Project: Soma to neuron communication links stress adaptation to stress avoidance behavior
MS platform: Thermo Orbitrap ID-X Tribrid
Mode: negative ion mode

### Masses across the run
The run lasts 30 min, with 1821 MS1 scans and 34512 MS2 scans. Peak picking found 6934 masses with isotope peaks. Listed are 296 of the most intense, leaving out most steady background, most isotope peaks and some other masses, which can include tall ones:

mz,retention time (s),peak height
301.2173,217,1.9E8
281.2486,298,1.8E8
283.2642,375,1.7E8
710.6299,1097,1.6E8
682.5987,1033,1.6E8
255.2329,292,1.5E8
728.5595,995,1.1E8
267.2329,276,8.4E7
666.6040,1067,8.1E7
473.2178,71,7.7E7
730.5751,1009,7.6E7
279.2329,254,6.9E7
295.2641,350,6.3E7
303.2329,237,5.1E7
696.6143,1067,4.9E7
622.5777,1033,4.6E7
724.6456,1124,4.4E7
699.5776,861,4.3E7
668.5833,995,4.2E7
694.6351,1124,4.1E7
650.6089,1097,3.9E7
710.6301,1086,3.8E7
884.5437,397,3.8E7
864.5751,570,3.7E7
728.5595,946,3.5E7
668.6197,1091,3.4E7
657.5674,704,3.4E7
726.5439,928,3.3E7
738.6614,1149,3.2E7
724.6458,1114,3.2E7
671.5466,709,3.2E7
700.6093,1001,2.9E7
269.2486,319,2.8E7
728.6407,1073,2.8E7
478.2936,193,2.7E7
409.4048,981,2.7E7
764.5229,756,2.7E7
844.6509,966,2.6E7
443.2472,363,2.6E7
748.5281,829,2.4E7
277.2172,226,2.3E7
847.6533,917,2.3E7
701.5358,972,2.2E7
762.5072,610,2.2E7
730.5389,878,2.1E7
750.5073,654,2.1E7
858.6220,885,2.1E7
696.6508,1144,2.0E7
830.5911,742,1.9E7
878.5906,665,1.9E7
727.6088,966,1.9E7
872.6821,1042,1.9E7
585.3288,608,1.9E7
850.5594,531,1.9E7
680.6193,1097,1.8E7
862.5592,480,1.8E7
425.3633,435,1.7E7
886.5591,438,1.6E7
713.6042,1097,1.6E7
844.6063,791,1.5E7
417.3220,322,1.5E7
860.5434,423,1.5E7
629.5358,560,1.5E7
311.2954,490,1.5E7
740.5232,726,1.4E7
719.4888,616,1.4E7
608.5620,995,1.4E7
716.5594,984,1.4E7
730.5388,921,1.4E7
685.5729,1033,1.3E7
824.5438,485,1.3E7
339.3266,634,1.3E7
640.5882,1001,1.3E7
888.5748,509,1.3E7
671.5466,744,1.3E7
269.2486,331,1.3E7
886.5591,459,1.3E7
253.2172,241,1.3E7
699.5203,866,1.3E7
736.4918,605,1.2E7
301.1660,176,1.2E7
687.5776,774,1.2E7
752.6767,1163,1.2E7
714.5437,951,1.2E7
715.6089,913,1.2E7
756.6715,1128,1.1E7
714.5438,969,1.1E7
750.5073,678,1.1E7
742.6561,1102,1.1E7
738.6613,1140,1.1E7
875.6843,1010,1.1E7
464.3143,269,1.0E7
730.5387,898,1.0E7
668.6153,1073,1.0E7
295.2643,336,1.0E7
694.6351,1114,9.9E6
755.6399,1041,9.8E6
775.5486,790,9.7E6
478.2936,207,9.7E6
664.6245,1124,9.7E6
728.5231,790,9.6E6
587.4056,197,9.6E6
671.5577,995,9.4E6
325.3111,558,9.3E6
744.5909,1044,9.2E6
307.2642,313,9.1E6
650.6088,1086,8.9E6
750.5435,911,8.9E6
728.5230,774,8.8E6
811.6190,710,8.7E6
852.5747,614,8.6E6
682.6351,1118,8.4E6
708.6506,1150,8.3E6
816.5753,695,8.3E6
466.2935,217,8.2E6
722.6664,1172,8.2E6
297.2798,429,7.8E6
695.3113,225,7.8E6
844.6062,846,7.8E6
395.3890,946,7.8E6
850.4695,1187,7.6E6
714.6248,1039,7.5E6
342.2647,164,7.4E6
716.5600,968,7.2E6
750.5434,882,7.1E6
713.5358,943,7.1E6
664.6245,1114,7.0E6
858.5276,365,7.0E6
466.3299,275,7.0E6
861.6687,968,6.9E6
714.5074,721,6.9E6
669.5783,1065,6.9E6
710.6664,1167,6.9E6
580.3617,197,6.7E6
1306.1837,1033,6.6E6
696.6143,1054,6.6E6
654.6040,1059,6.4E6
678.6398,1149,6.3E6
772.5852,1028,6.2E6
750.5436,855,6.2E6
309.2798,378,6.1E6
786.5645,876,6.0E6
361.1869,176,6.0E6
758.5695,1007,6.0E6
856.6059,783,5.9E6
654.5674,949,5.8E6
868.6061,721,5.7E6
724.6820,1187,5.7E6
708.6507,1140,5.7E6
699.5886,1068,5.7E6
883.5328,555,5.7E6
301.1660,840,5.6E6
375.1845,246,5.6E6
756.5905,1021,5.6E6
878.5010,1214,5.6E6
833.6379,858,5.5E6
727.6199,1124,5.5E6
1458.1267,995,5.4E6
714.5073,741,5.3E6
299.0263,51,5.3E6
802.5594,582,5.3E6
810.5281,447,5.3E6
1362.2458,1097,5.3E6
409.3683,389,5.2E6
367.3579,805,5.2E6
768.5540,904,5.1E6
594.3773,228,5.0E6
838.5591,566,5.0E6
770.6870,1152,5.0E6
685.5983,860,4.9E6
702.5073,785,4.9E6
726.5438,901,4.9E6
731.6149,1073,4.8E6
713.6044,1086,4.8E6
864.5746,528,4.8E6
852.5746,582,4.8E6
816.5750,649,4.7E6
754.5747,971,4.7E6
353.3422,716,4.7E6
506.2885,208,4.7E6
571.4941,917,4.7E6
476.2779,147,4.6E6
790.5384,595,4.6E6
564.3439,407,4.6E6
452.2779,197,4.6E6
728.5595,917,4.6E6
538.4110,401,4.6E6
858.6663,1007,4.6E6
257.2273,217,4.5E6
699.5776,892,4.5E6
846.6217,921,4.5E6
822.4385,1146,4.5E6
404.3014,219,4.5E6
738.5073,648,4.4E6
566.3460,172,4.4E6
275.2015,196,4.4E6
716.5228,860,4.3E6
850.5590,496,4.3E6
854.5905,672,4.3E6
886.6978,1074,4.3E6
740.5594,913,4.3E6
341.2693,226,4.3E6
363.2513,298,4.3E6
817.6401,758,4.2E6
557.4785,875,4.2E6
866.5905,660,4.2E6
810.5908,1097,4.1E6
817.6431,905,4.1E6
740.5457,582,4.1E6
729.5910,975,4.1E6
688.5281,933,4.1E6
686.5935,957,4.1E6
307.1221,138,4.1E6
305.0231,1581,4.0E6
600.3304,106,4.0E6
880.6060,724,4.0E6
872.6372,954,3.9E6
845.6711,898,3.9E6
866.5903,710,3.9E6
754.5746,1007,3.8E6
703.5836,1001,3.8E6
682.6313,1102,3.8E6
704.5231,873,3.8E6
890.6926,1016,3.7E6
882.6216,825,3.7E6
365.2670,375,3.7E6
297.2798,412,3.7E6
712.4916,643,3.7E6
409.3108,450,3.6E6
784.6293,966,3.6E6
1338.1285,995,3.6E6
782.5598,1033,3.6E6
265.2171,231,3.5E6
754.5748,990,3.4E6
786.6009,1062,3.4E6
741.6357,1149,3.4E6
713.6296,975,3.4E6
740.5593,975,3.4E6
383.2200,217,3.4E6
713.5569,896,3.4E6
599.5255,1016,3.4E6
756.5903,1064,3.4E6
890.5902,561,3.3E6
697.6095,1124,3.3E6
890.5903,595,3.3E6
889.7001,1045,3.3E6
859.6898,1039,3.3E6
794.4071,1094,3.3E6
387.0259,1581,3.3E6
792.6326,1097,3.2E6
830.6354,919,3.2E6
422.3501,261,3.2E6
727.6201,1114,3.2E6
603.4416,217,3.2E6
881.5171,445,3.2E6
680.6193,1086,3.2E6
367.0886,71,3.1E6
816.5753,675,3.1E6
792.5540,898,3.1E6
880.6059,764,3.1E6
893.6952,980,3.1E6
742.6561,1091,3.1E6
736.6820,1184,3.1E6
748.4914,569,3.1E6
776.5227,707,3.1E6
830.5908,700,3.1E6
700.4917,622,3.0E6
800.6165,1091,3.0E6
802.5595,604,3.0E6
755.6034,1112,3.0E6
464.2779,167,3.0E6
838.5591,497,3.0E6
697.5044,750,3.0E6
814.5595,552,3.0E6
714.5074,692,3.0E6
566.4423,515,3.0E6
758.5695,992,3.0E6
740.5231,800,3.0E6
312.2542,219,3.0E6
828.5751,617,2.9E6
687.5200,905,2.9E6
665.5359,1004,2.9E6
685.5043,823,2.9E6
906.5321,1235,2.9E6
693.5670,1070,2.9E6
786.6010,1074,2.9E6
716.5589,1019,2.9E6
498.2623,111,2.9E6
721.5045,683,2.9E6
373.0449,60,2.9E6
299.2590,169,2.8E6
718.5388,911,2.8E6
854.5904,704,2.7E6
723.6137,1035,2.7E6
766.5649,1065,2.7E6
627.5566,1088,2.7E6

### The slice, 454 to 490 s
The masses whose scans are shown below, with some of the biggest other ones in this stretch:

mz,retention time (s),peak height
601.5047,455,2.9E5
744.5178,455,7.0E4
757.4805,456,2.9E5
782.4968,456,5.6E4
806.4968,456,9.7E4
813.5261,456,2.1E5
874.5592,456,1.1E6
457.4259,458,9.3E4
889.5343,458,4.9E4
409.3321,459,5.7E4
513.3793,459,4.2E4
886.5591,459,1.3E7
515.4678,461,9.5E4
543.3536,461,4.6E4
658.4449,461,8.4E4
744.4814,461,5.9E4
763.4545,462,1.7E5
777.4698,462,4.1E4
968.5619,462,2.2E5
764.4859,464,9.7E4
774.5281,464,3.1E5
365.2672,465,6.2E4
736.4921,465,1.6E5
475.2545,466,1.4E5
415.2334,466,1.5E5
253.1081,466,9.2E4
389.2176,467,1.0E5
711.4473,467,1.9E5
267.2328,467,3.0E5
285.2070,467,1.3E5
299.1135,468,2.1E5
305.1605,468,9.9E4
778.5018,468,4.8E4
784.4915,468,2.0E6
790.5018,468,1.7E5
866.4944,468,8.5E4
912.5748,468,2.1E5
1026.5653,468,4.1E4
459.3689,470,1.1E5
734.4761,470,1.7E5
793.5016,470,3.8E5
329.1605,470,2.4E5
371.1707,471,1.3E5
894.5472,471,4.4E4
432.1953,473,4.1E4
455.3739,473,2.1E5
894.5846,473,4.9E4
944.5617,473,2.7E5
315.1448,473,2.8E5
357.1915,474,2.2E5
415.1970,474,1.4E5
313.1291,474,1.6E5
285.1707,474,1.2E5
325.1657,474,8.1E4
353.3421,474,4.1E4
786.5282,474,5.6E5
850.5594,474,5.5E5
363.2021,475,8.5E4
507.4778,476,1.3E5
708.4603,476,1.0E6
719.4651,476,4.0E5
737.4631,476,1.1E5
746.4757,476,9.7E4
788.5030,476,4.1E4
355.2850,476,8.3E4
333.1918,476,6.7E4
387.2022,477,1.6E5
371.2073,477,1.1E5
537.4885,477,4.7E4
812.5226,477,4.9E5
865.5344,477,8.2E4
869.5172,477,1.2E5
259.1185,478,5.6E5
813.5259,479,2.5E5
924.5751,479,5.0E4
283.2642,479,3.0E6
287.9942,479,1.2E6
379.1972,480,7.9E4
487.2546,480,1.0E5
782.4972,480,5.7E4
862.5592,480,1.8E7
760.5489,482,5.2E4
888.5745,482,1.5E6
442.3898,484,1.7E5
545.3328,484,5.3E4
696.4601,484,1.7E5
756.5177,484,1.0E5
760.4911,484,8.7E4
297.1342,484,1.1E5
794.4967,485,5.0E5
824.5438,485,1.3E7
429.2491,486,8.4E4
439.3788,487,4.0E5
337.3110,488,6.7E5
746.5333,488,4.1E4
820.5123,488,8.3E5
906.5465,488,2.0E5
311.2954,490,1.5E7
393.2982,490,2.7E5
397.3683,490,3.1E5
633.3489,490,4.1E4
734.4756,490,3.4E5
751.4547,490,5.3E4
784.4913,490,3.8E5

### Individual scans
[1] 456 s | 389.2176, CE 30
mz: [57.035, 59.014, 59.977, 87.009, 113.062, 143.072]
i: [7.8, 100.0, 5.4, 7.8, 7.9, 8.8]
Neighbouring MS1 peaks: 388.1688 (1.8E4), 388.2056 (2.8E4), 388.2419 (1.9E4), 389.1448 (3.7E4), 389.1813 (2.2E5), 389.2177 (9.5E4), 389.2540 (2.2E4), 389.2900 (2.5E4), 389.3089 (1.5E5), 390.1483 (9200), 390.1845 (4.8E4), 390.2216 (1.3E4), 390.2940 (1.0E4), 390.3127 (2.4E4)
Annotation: Ion formula C19H33O8-; adduct and structure open. Estimated probability 1.00.
Peak formulas, by exact mass:
  57.035 C3H5O-
  59.014 C2H3O2-
  87.009 C3H3O3-
  113.062 C6H9O2-
  143.072 C7H11O3-

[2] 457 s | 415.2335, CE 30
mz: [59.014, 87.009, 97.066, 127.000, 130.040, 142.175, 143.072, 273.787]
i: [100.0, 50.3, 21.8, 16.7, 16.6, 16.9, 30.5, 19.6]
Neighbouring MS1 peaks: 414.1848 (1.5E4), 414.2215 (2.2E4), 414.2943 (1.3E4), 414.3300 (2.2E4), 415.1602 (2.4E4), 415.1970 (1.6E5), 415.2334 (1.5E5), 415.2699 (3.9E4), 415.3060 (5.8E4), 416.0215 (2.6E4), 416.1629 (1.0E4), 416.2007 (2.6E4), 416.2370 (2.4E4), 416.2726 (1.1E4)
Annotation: Ion formula C21H35O8-; adduct and structure open. Estimated probability 0.98.
Peak formulas, by exact mass:
  59.014 C2H3O2-
  87.009 C3H3O3-
  97.066 C6H9O-
  143.072 C7H11O3-

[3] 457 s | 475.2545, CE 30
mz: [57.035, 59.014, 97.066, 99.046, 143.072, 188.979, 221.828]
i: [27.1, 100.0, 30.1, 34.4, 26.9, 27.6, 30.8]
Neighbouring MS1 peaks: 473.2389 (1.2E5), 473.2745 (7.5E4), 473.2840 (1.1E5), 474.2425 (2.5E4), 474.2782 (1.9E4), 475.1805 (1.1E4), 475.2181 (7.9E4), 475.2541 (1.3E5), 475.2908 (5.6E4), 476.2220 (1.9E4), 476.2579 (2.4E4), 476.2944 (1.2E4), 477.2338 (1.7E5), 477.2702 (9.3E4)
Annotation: Ion formula C23H39O10-; adduct and structure open. Estimated probability 0.94.
Peak formulas, by exact mass:
  57.035 C3H5O-
  59.014 C2H3O2-
  97.066 C6H9O-
  99.046 C5H7O2-
  143.072 C7H11O3-

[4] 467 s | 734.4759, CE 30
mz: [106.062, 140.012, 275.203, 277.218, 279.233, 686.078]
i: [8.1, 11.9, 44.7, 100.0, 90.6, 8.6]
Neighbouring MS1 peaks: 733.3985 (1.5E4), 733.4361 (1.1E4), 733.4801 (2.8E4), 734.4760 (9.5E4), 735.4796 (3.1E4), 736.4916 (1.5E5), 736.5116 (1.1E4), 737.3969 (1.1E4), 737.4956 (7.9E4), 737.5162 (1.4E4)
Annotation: Fragments are those of a phosphatidylethanolamine. Mass fits PE 36:6, C41H70NO8P, as [M-H]-. Only the total of carbons and double bonds is known.
Peak formulas, by exact mass:
  140.012 C2H7NO4P-
  277.218 C18H29O2-
  279.233 C18H31O2-

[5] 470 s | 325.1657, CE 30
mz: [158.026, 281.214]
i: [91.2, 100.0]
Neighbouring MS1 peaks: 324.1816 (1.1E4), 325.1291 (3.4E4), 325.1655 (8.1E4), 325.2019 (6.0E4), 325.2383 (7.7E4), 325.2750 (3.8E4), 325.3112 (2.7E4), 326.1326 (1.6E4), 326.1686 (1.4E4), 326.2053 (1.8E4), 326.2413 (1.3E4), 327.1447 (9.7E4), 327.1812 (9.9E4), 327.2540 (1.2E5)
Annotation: Best ion formula, uncertain: C17H25O6-. Another ion of the same compound would help confirm this. The spectrum may be mixed.

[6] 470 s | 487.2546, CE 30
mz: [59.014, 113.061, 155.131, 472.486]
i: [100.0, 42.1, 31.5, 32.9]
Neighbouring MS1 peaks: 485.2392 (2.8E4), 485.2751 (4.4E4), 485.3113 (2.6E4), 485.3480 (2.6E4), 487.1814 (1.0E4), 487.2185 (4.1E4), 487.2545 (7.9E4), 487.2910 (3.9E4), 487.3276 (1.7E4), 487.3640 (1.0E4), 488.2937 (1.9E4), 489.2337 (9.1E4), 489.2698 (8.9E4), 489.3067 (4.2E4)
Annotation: Best ion formula, uncertain: C24H39O10-. A better scan would help confirm this. Estimated probability 0.71. The spectrum may be mixed.
Peak formulas, by exact mass:
  59.014 C2H3O2-
  113.061 C6H9O2-

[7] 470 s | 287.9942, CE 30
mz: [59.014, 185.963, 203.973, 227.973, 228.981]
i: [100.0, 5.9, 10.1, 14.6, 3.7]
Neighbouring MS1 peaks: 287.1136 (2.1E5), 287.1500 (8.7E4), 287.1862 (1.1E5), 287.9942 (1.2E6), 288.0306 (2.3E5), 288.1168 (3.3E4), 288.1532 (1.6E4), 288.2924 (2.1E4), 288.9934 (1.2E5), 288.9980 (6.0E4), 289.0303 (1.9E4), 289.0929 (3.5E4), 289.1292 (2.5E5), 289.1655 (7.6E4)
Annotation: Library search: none. Tentative formulas, best first: C8H8N3O5P2-, score 0.69. The first would be C8H9N3O5P2 as [M-H]-. Assuming C8H8N3O5P2-: peaks explained: 227.973 C6H4N3O3P2-, 203.973 C4H4N3O3P2-, 59.014 C2H3O2-. Losses from the precursor: C2H4O2 to 227.973.

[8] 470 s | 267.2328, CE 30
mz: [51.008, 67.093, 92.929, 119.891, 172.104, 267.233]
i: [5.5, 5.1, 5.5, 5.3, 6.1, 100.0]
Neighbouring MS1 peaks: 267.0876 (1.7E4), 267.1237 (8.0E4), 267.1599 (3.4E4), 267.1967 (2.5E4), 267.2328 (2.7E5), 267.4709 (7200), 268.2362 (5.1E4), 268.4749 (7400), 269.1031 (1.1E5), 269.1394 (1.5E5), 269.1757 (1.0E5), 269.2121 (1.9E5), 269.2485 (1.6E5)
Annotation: Ion formula C17H31O2-; adduct and structure open. A better scan would help confirm this.

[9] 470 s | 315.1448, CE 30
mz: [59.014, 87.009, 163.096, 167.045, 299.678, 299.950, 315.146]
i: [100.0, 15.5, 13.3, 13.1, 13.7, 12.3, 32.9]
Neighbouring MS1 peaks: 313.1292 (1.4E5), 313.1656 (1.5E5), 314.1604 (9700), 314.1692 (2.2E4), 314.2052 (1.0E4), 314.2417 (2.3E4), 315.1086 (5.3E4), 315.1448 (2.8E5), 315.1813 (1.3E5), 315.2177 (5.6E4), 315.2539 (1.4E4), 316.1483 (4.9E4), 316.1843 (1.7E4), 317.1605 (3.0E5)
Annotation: Ion formula C15H23O7-; adduct and structure open. A better scan would help confirm this. Estimated probability 0.93.
Peak formulas, by exact mass:
  59.014 C2H3O2-
  87.009 C3H3O3-
  315.146 C15H23O7- precursor

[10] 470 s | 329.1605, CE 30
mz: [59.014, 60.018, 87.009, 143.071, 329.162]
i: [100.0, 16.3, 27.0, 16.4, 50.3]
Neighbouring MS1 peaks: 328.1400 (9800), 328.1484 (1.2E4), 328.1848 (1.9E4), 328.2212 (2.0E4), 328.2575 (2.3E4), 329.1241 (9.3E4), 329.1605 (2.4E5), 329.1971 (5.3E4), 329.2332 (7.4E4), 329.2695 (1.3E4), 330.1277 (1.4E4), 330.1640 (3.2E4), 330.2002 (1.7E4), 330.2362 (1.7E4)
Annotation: Ion formula C16H25O7-; adduct and structure open. A better scan would help confirm this. Estimated probability 0.94.
Peak formulas, by exact mass:
  59.014 C2H3O2-
  87.009 C3H3O3-
  143.071 C7H11O3-
  329.162 C16H25O7- precursor

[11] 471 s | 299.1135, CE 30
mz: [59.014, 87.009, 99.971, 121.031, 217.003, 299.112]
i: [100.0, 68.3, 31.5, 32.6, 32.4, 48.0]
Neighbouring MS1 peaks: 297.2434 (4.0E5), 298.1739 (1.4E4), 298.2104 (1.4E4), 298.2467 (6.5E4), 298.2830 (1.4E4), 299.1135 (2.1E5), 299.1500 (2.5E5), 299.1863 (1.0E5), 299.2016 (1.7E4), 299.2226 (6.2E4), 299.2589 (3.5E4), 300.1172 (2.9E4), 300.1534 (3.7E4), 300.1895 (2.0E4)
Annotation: Best ion formula, uncertain: C14H19O7-. Estimated probability 0.89. The spectrum may be mixed.
Peak formulas, by exact mass:
  59.014 C2H3O2-
  87.009 C3H3O3-
  299.112 C14H19O7- precursor

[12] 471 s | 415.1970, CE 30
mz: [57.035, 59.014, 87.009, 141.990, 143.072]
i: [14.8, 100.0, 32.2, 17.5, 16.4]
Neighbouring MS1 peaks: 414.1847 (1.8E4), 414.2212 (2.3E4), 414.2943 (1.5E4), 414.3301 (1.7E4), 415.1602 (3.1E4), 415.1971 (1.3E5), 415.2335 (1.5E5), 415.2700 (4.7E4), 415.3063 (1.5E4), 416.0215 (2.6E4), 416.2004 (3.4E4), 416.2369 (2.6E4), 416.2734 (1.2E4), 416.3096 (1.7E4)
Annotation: Best ion formula, uncertain: C20H31O9-. Estimated probability 0.71. The spectrum may be mixed.
Peak formulas, by exact mass:
  57.035 C3H5O-
  59.014 C2H3O2-
  87.009 C3H3O3-
  143.072 C7H11O3-

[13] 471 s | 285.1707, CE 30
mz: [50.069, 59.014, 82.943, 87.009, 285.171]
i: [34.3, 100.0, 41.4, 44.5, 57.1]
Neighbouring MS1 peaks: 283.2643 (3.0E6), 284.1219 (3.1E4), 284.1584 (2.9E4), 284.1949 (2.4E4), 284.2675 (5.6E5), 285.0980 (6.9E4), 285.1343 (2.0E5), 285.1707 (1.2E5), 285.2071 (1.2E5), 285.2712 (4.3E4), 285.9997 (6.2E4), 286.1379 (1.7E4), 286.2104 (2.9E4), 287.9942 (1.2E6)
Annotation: Best ion formula, uncertain: C15H25O5-. Estimated probability 0.83. The spectrum may be mixed.
Peak formulas, by exact mass:
  59.014 C2H3O2-
  87.009 C3H3O3-
  285.171 C15H25O5- precursor

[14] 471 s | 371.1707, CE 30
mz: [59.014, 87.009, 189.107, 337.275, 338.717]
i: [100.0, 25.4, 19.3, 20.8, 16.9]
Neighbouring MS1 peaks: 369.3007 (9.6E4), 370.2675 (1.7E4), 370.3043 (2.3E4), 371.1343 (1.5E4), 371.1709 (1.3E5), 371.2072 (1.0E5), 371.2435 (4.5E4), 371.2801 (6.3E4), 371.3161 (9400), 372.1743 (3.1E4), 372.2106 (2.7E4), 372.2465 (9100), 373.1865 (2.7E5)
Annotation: Best ion formula, uncertain: C18H27O8-. Estimated probability 0.90. The spectrum may be mixed.
Peak formulas, by exact mass:
  59.014 C2H3O2-
  87.009 C3H3O3-

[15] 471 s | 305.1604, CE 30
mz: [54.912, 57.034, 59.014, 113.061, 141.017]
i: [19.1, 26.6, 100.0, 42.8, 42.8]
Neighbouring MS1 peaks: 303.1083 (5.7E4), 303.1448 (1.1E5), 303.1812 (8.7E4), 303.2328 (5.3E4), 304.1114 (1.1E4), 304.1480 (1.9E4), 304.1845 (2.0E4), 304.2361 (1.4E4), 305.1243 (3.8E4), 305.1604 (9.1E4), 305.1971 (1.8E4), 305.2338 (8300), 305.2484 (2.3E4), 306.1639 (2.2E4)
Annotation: Ion formula C14H25O7-; adduct and structure open. A better scan would help confirm this. Estimated probability 0.95.
Peak formulas, by exact mass:
  57.034 C3H5O-
  59.014 C2H3O2-
  113.061 C6H9O2-

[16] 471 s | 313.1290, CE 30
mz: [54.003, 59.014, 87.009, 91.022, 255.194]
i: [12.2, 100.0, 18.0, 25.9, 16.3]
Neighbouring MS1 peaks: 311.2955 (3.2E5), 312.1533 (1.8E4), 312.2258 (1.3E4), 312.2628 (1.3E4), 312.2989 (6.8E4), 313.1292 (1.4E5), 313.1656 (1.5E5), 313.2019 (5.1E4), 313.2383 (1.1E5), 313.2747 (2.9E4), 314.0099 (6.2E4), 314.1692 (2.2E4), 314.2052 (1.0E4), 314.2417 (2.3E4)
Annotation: Best ion formula, uncertain: C15H21O7-. A better scan would help confirm this. Estimated probability 0.83. The spectrum may be mixed.
Peak formulas, by exact mass:
  59.014 C2H3O2-
  87.009 C3H3O3-

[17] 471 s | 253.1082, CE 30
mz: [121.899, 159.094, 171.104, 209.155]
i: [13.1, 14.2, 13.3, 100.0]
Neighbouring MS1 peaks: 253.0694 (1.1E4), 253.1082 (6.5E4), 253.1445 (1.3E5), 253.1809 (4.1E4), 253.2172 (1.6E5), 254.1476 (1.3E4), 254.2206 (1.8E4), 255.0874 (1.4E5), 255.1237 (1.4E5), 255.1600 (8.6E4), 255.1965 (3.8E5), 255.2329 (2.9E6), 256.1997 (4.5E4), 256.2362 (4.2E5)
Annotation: Best ion formula, uncertain: C13H17O5-. Another ion of the same compound would help confirm this. The spectrum may be mixed.

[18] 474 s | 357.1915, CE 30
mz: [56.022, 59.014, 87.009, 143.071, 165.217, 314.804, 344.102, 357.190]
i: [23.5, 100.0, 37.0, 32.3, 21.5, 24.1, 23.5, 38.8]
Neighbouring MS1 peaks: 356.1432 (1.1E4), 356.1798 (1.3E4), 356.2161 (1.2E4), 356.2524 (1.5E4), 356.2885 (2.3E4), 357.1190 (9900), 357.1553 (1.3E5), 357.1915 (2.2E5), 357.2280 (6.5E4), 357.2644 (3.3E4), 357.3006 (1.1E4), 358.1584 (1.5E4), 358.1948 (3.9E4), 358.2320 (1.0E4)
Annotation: Ion formula C18H29O7-; adduct and structure open. Estimated probability 0.98.
Peak formulas, by exact mass:
  59.014 C2H3O2-
  87.009 C3H3O3-
  143.071 C7H11O3-
  357.190 C18H29O7- precursor

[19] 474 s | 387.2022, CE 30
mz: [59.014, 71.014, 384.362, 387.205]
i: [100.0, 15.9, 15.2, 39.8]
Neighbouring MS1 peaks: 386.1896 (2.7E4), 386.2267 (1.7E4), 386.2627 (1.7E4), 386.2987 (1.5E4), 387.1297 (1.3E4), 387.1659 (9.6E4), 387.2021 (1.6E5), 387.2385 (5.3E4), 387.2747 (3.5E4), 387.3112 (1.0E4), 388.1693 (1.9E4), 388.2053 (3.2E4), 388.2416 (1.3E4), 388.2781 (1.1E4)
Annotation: Ion formula C19H31O8-; adduct and structure open. Estimated probability 0.95.
Peak formulas, by exact mass:
  59.014 C2H3O2-
  71.014 C3H3O2-
  387.205 C19H31O8- precursor

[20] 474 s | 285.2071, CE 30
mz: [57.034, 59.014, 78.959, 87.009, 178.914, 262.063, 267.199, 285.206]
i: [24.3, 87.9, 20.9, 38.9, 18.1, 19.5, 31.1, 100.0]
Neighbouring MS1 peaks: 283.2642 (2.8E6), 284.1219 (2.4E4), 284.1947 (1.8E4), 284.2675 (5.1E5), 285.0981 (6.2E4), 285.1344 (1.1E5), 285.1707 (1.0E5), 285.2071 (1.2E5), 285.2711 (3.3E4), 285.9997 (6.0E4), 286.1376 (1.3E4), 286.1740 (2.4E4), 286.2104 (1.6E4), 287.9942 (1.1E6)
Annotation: Ion formula C16H29O4-; adduct and structure open. Estimated probability 0.99.
Peak formulas, by exact mass:
  57.034 C3H5O-
  59.014 C2H3O2-
  87.009 C3H3O3-
  285.206 C16H29O4- precursor

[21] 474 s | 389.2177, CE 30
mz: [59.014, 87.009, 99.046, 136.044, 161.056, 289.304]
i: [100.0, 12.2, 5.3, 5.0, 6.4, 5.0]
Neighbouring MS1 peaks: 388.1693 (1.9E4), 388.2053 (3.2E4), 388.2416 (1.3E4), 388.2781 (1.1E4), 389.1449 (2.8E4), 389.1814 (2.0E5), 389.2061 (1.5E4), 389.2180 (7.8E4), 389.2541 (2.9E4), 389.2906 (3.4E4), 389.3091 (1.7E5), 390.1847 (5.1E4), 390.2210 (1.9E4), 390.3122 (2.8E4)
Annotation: Ion formula C19H33O8-; adduct and structure open. Estimated probability 0.95.
Peak formulas, by exact mass:
  59.014 C2H3O2-
  87.009 C3H3O3-
  99.046 C5H7O2-

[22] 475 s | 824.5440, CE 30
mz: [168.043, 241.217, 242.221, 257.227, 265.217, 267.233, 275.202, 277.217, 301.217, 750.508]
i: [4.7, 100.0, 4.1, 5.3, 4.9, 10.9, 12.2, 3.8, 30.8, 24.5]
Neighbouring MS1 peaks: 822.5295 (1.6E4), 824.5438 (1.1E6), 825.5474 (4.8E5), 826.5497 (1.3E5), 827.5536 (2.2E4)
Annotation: phosphatidylcholine; PC 35:5; C43H76NO8P; [M+CH3COO]-.
Peak formulas, by exact mass:
  168.043 C4H11NO4P-
  241.217 C15H29O2-
  257.227 C19H29-
  265.217 C17H29O2-
  267.233 C17H31O2-
  275.202 C18H27O2-
  301.217 C20H29O2-
  750.508 C42H73NO8P-

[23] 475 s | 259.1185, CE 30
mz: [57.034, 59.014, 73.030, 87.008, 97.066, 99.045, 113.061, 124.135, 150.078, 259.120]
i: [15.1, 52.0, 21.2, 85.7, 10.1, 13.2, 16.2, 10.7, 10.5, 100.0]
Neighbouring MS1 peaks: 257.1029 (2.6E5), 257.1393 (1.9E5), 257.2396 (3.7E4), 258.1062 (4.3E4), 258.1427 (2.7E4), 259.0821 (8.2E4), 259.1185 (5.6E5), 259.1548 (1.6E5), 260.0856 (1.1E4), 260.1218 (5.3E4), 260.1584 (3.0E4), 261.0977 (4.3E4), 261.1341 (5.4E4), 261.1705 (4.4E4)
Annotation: Ion formula C12H19O6-; adduct and structure open. Estimated probability 1.00.
Peak formulas, by exact mass:
  57.034 C3H5O-
  59.014 C2H3O2-
  73.030 C3H5O2-
  87.008 C3H3O3-
  97.066 C6H9O-
  99.045 C5H7O2-
  113.061 C6H9O2-
  259.120 C12H19O6- precursor

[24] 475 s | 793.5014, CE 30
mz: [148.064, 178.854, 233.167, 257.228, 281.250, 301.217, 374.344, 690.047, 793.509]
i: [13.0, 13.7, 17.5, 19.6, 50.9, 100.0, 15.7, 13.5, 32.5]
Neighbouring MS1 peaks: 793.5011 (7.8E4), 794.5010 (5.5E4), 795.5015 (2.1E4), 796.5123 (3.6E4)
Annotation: Best ion formula, uncertain: C44H74O10P-. A better scan would help confirm this.

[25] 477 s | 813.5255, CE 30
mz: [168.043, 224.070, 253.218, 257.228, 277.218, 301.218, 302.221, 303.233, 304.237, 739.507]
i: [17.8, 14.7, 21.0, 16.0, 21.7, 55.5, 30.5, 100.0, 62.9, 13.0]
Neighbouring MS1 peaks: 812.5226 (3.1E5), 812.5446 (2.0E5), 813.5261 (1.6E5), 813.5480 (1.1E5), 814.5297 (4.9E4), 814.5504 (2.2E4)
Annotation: Tentatively CCC=CCC=CCC=CCC=CCC=CCCCC(=O)OCC(COP(=O)(O)OCCN(C)C)OC(=O)CCCC=CCC=CCC=CCC=CCCCCC or a related isomer (C47H76NO8P, [M-H]-). The selected precursor is its M+1 isotope peak. Estimated probability 0.51.

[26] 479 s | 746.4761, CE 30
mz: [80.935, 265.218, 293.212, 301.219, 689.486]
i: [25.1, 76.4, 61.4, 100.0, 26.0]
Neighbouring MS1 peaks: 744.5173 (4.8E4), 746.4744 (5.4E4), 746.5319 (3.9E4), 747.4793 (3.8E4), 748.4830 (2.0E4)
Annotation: C42H69NO8P-; most likely C42H70NO8P as [M-H]-. No structure assigned. Estimated probability 0.99. Class: Glycerophospholipids.
Peak formulas, by exact mass:
  293.212 C18H29O3-

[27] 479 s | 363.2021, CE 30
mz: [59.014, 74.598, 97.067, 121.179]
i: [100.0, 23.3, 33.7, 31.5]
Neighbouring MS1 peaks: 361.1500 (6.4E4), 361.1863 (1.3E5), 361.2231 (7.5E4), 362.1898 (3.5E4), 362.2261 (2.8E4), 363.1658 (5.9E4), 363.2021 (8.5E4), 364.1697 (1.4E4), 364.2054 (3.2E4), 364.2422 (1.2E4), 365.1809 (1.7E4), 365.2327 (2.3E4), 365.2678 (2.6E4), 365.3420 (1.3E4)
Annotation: Ion formula C17H31O8-; adduct and structure open. Estimated probability 0.94.
Peak formulas, by exact mass:
  59.014 C2H3O2-
  97.067 C6H9O-

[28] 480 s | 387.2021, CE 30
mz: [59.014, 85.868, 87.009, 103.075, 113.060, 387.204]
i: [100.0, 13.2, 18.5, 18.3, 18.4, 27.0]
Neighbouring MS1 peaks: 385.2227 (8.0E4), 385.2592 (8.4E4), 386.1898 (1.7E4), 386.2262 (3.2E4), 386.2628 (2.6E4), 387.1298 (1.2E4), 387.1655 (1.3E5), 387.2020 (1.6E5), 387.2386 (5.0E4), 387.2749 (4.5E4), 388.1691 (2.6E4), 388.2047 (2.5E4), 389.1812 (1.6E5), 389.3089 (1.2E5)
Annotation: Best ion formula, uncertain: C19H31O8-. Estimated probability 0.85. The spectrum may be mixed.
Peak formulas, by exact mass:
  59.014 C2H3O2-
  87.009 C3H3O3-
  113.060 C6H9O2-
  387.204 C19H31O8- precursor

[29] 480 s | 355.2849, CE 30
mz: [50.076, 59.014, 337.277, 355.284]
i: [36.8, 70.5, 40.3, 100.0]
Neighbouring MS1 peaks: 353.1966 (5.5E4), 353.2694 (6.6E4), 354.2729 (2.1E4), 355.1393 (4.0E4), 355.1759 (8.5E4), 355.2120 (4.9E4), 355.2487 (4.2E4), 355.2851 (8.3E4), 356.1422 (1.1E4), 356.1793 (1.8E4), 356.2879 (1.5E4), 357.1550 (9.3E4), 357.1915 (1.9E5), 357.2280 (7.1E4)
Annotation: Ion formula C21H39O4-; adduct and structure open. The spectrum may be mixed.

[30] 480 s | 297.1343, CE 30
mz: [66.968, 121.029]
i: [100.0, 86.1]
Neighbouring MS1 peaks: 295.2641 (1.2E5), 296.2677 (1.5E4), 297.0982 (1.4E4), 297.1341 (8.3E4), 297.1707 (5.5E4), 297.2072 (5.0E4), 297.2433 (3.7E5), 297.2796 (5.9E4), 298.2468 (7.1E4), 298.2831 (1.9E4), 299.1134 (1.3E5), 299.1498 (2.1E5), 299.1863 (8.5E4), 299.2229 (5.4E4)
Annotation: Ion formula C15H21O6-; adduct and structure open. A better scan would help confirm this. The spectrum may be mixed.

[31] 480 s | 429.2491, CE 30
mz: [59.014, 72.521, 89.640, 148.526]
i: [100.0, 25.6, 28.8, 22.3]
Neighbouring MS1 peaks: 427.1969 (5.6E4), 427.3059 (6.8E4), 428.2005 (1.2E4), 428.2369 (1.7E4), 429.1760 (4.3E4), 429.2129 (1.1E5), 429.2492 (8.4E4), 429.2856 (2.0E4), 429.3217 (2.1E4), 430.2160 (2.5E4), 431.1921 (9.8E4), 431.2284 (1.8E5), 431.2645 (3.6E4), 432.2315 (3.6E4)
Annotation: Best ion formula, uncertain: C22H37O8-. A better scan would help confirm this. Estimated probability 0.89. The spectrum may be mixed.
Peak formulas, by exact mass:
  59.014 C2H3O2-

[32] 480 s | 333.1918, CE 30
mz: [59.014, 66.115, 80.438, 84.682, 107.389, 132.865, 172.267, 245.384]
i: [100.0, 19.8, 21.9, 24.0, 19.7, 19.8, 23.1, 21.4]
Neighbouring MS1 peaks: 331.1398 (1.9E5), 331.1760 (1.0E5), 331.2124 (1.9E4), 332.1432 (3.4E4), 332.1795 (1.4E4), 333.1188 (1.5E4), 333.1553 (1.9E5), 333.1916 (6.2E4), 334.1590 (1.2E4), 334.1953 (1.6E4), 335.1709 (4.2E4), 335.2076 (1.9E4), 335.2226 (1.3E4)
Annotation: Best ion formula, uncertain: C16H29O7-. A better scan would help confirm this. Some main peaks are unassigned, so the spectrum may be mixed. The spectrum may be mixed.

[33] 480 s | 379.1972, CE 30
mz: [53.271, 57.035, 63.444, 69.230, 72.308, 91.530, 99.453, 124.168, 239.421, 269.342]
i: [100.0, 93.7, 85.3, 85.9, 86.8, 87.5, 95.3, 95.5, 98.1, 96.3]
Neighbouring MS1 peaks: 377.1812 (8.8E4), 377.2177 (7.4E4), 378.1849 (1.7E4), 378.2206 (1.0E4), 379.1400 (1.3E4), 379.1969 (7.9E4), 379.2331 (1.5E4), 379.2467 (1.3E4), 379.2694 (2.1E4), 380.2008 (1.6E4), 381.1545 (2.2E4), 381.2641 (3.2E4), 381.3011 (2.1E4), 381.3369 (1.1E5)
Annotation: Best ion formula, uncertain: C17H31O9-. A better scan would help confirm this. Some main peaks are unassigned, so the spectrum may be mixed.

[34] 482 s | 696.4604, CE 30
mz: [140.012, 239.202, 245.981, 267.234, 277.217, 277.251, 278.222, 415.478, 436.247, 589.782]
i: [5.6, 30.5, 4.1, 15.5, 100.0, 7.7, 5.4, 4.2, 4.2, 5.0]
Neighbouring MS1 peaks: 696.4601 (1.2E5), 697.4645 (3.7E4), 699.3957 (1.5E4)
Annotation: PE 15:1_18:3, C38H68NO8P, [M-H]-; phosphatidylethanolamine by its class-specific fragments.
Peak formulas, by exact mass:
  140.012 C2H7NO4P-
  239.202 C15H27O2-
  245.981 C7H5NO7P-
  277.217 C18H29O2-
  436.247 C20H39NO7P-

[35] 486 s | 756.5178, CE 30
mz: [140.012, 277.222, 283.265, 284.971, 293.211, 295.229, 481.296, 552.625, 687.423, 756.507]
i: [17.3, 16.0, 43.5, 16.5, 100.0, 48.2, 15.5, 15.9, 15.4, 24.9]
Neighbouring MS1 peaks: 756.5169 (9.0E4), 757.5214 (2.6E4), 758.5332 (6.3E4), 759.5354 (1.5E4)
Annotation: Lipid PE 36:3;O (C41H76NO9P, [M-H]-); chains and positions are not fixed. Estimated probability 0.94.
Peak formulas, by exact mass:
  140.012 C2H7NO4P-
  293.211 C18H29O3-
  481.296 C26H44NO5P-•

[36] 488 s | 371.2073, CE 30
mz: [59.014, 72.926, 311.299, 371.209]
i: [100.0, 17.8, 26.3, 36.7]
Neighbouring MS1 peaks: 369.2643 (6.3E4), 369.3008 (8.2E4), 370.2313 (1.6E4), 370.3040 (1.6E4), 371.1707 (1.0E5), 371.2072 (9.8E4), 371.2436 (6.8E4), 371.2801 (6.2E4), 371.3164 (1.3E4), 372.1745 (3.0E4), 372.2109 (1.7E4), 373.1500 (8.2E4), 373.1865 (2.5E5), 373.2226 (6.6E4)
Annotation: Ion formula C19H31O7-; adduct and structure open. Estimated probability 0.93.
Peak formulas, by exact mass:
  59.014 C2H3O2-
  371.209 C19H31O7- precursor

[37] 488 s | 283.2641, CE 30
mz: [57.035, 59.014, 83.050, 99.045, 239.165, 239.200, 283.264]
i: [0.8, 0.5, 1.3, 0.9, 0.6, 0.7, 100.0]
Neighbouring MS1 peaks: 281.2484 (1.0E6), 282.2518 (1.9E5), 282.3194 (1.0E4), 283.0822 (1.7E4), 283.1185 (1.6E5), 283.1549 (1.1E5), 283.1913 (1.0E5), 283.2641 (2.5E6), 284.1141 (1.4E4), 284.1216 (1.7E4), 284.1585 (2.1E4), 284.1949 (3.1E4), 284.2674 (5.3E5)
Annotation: Ion formula C18H35O2-; adduct and structure open. May be an in-source fragment. Estimated probability 1.00.
Peak formulas, by exact mass:
  57.035 C3H5O-
  59.014 C2H3O2-
  83.050 C5H7O-
  99.045 C5H7O2-
  283.264 C18H35O2- precursor

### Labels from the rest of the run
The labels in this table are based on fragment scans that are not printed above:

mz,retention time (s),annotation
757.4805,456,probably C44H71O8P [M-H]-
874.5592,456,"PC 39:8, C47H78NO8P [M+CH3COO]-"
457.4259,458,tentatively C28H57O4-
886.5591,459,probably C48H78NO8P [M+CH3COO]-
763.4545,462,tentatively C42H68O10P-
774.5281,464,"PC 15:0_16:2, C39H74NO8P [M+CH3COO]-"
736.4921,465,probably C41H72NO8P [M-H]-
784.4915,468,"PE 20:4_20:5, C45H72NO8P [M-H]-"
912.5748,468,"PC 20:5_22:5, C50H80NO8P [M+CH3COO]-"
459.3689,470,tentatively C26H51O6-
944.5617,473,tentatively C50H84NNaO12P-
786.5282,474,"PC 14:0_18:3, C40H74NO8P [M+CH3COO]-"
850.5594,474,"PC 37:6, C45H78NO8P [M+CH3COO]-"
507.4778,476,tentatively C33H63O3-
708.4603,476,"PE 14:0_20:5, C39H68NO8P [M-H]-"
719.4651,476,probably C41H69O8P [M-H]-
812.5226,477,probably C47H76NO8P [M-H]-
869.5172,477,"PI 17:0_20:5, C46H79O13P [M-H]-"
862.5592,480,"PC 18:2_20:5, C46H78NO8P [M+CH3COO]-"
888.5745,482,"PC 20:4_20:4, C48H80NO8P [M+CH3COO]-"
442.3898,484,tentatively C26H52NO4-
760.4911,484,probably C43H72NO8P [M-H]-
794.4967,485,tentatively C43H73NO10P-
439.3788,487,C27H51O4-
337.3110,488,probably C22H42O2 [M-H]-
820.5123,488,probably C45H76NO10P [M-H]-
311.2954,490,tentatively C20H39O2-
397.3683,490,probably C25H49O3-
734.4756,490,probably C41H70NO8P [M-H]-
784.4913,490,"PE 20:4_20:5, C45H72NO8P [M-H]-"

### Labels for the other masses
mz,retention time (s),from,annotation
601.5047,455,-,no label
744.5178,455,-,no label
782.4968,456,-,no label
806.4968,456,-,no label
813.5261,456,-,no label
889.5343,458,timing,probably [M+NO3]- of the molecule that gives 886.5591 (C48H78NO8P)
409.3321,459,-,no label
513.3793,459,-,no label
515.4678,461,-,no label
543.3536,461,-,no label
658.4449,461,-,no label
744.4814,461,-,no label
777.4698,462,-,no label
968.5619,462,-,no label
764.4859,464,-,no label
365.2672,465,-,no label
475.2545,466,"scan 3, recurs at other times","C23H39O10- (perhaps background, or a peak's tail)"
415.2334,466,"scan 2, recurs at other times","C21H35O8- (perhaps background, or a peak's tail)"
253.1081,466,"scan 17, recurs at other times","tentatively C13H17O5- (the spectrum may be mixed) (perhaps background, or a peak's tail)"
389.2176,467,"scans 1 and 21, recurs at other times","C19H33O8- (perhaps background, or a peak's tail)"
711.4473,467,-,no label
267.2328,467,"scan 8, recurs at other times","probably C17H31O2- (perhaps background, or a peak's tail)"
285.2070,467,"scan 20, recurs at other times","C16H29O4- (perhaps background, or a peak's tail)"
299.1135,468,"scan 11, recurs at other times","tentatively C14H19O7- (the spectrum may be mixed) (perhaps background, or a peak's tail)"
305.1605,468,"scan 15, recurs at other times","probably C14H25O7- (perhaps background, or a peak's tail)"
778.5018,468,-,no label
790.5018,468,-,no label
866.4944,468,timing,probably [M-H+CH3COONa]- of the molecule that gives 784.4915 (PE 20:4_20:5)
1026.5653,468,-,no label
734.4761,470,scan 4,"PE 36:6, C41H70NO8P [M-H]-"
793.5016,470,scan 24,tentatively C44H74O10P-
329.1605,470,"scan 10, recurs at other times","probably C16H25O7- (perhaps background, or a peak's tail)"
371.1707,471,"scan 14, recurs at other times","tentatively C18H27O8- (the spectrum may be mixed) (perhaps background, or a peak's tail)"
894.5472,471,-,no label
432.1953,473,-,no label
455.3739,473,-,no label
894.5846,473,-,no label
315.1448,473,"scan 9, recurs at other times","probably C15H23O7- (perhaps background, or a peak's tail)"
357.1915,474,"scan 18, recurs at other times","C18H29O7- (perhaps background, or a peak's tail)"
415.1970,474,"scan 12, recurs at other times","tentatively C20H31O9- (the spectrum may be mixed) (perhaps background, or a peak's tail)"
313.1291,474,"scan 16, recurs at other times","tentatively C15H21O7- (the spectrum may be mixed) (perhaps background, or a peak's tail)"
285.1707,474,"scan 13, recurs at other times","tentatively C15H25O5- (the spectrum may be mixed) (perhaps background, or a peak's tail)"
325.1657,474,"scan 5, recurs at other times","tentatively C17H25O6- (the spectrum may be mixed) (perhaps background, or a peak's tail)"
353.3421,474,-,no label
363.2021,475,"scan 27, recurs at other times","C17H31O8- (perhaps background, or a peak's tail)"
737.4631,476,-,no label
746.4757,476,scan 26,probably C42H70NO8P [M-H]-
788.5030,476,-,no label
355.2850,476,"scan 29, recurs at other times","probably C21H39O4- (the spectrum may be mixed) (perhaps background, or a peak's tail)"
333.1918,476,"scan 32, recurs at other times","tentatively C16H29O7- (the spectrum may be mixed) (perhaps background, or a peak's tail)"
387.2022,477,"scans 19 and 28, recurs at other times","C19H31O8- (perhaps background, or a peak's tail)"
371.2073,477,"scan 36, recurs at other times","C19H31O7- (perhaps background, or a peak's tail)"
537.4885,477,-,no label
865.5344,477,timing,probably [M+NO3]- of the molecule that gives 862.5592 (PC 18:2_20:5)
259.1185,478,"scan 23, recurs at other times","C12H19O6- (perhaps background, or a peak's tail)"
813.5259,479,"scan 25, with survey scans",probably an isotope peak of 812.5226
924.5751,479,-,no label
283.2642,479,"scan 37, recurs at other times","C18H35O2- (perhaps background, or a peak's tail)"
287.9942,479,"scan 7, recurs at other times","no label (perhaps background, or a peak's tail)"
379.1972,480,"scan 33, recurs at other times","tentatively C17H31O9- (the spectrum may be mixed) (perhaps background, or a peak's tail)"
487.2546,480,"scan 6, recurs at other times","tentatively C24H39O10- (the spectrum may be mixed) (perhaps background, or a peak's tail)"
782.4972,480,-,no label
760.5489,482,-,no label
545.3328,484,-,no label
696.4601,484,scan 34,"PE 15:1_18:3, C38H68NO8P [M-H]-"
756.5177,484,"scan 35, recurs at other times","PE 36:3;O, C41H76NO9P [M-H]- (perhaps background, or a peak's tail)"
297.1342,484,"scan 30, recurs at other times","probably C15H21O6- (the spectrum may be mixed) (perhaps background, or a peak's tail)"
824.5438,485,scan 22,"PC 35:5, C43H76NO8P [M+CH3COO]-"
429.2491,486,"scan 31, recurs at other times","tentatively C22H37O8- (the spectrum may be mixed) (perhaps background, or a peak's tail)"
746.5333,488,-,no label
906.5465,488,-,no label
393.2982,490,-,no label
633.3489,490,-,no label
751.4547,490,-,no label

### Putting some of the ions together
- At 459 s, 2 masses probably come from one molecule, C48H78NO8P: 886.5591 [M+CH3COO]- and 889.5343 [M+NO3]-.
- At 468 s, 2 masses probably come from one molecule, PE 20:4_20:5 (C45H72NO8P): 784.4915 [M-H]- and 866.4944 [M-H+CH3COONa]-.
- At 480 s, 2 masses probably come from one molecule, PC 18:2_20:5 (C46H78NO8P): 862.5592 [M+CH3COO]- and 865.5344 [M+NO3]-.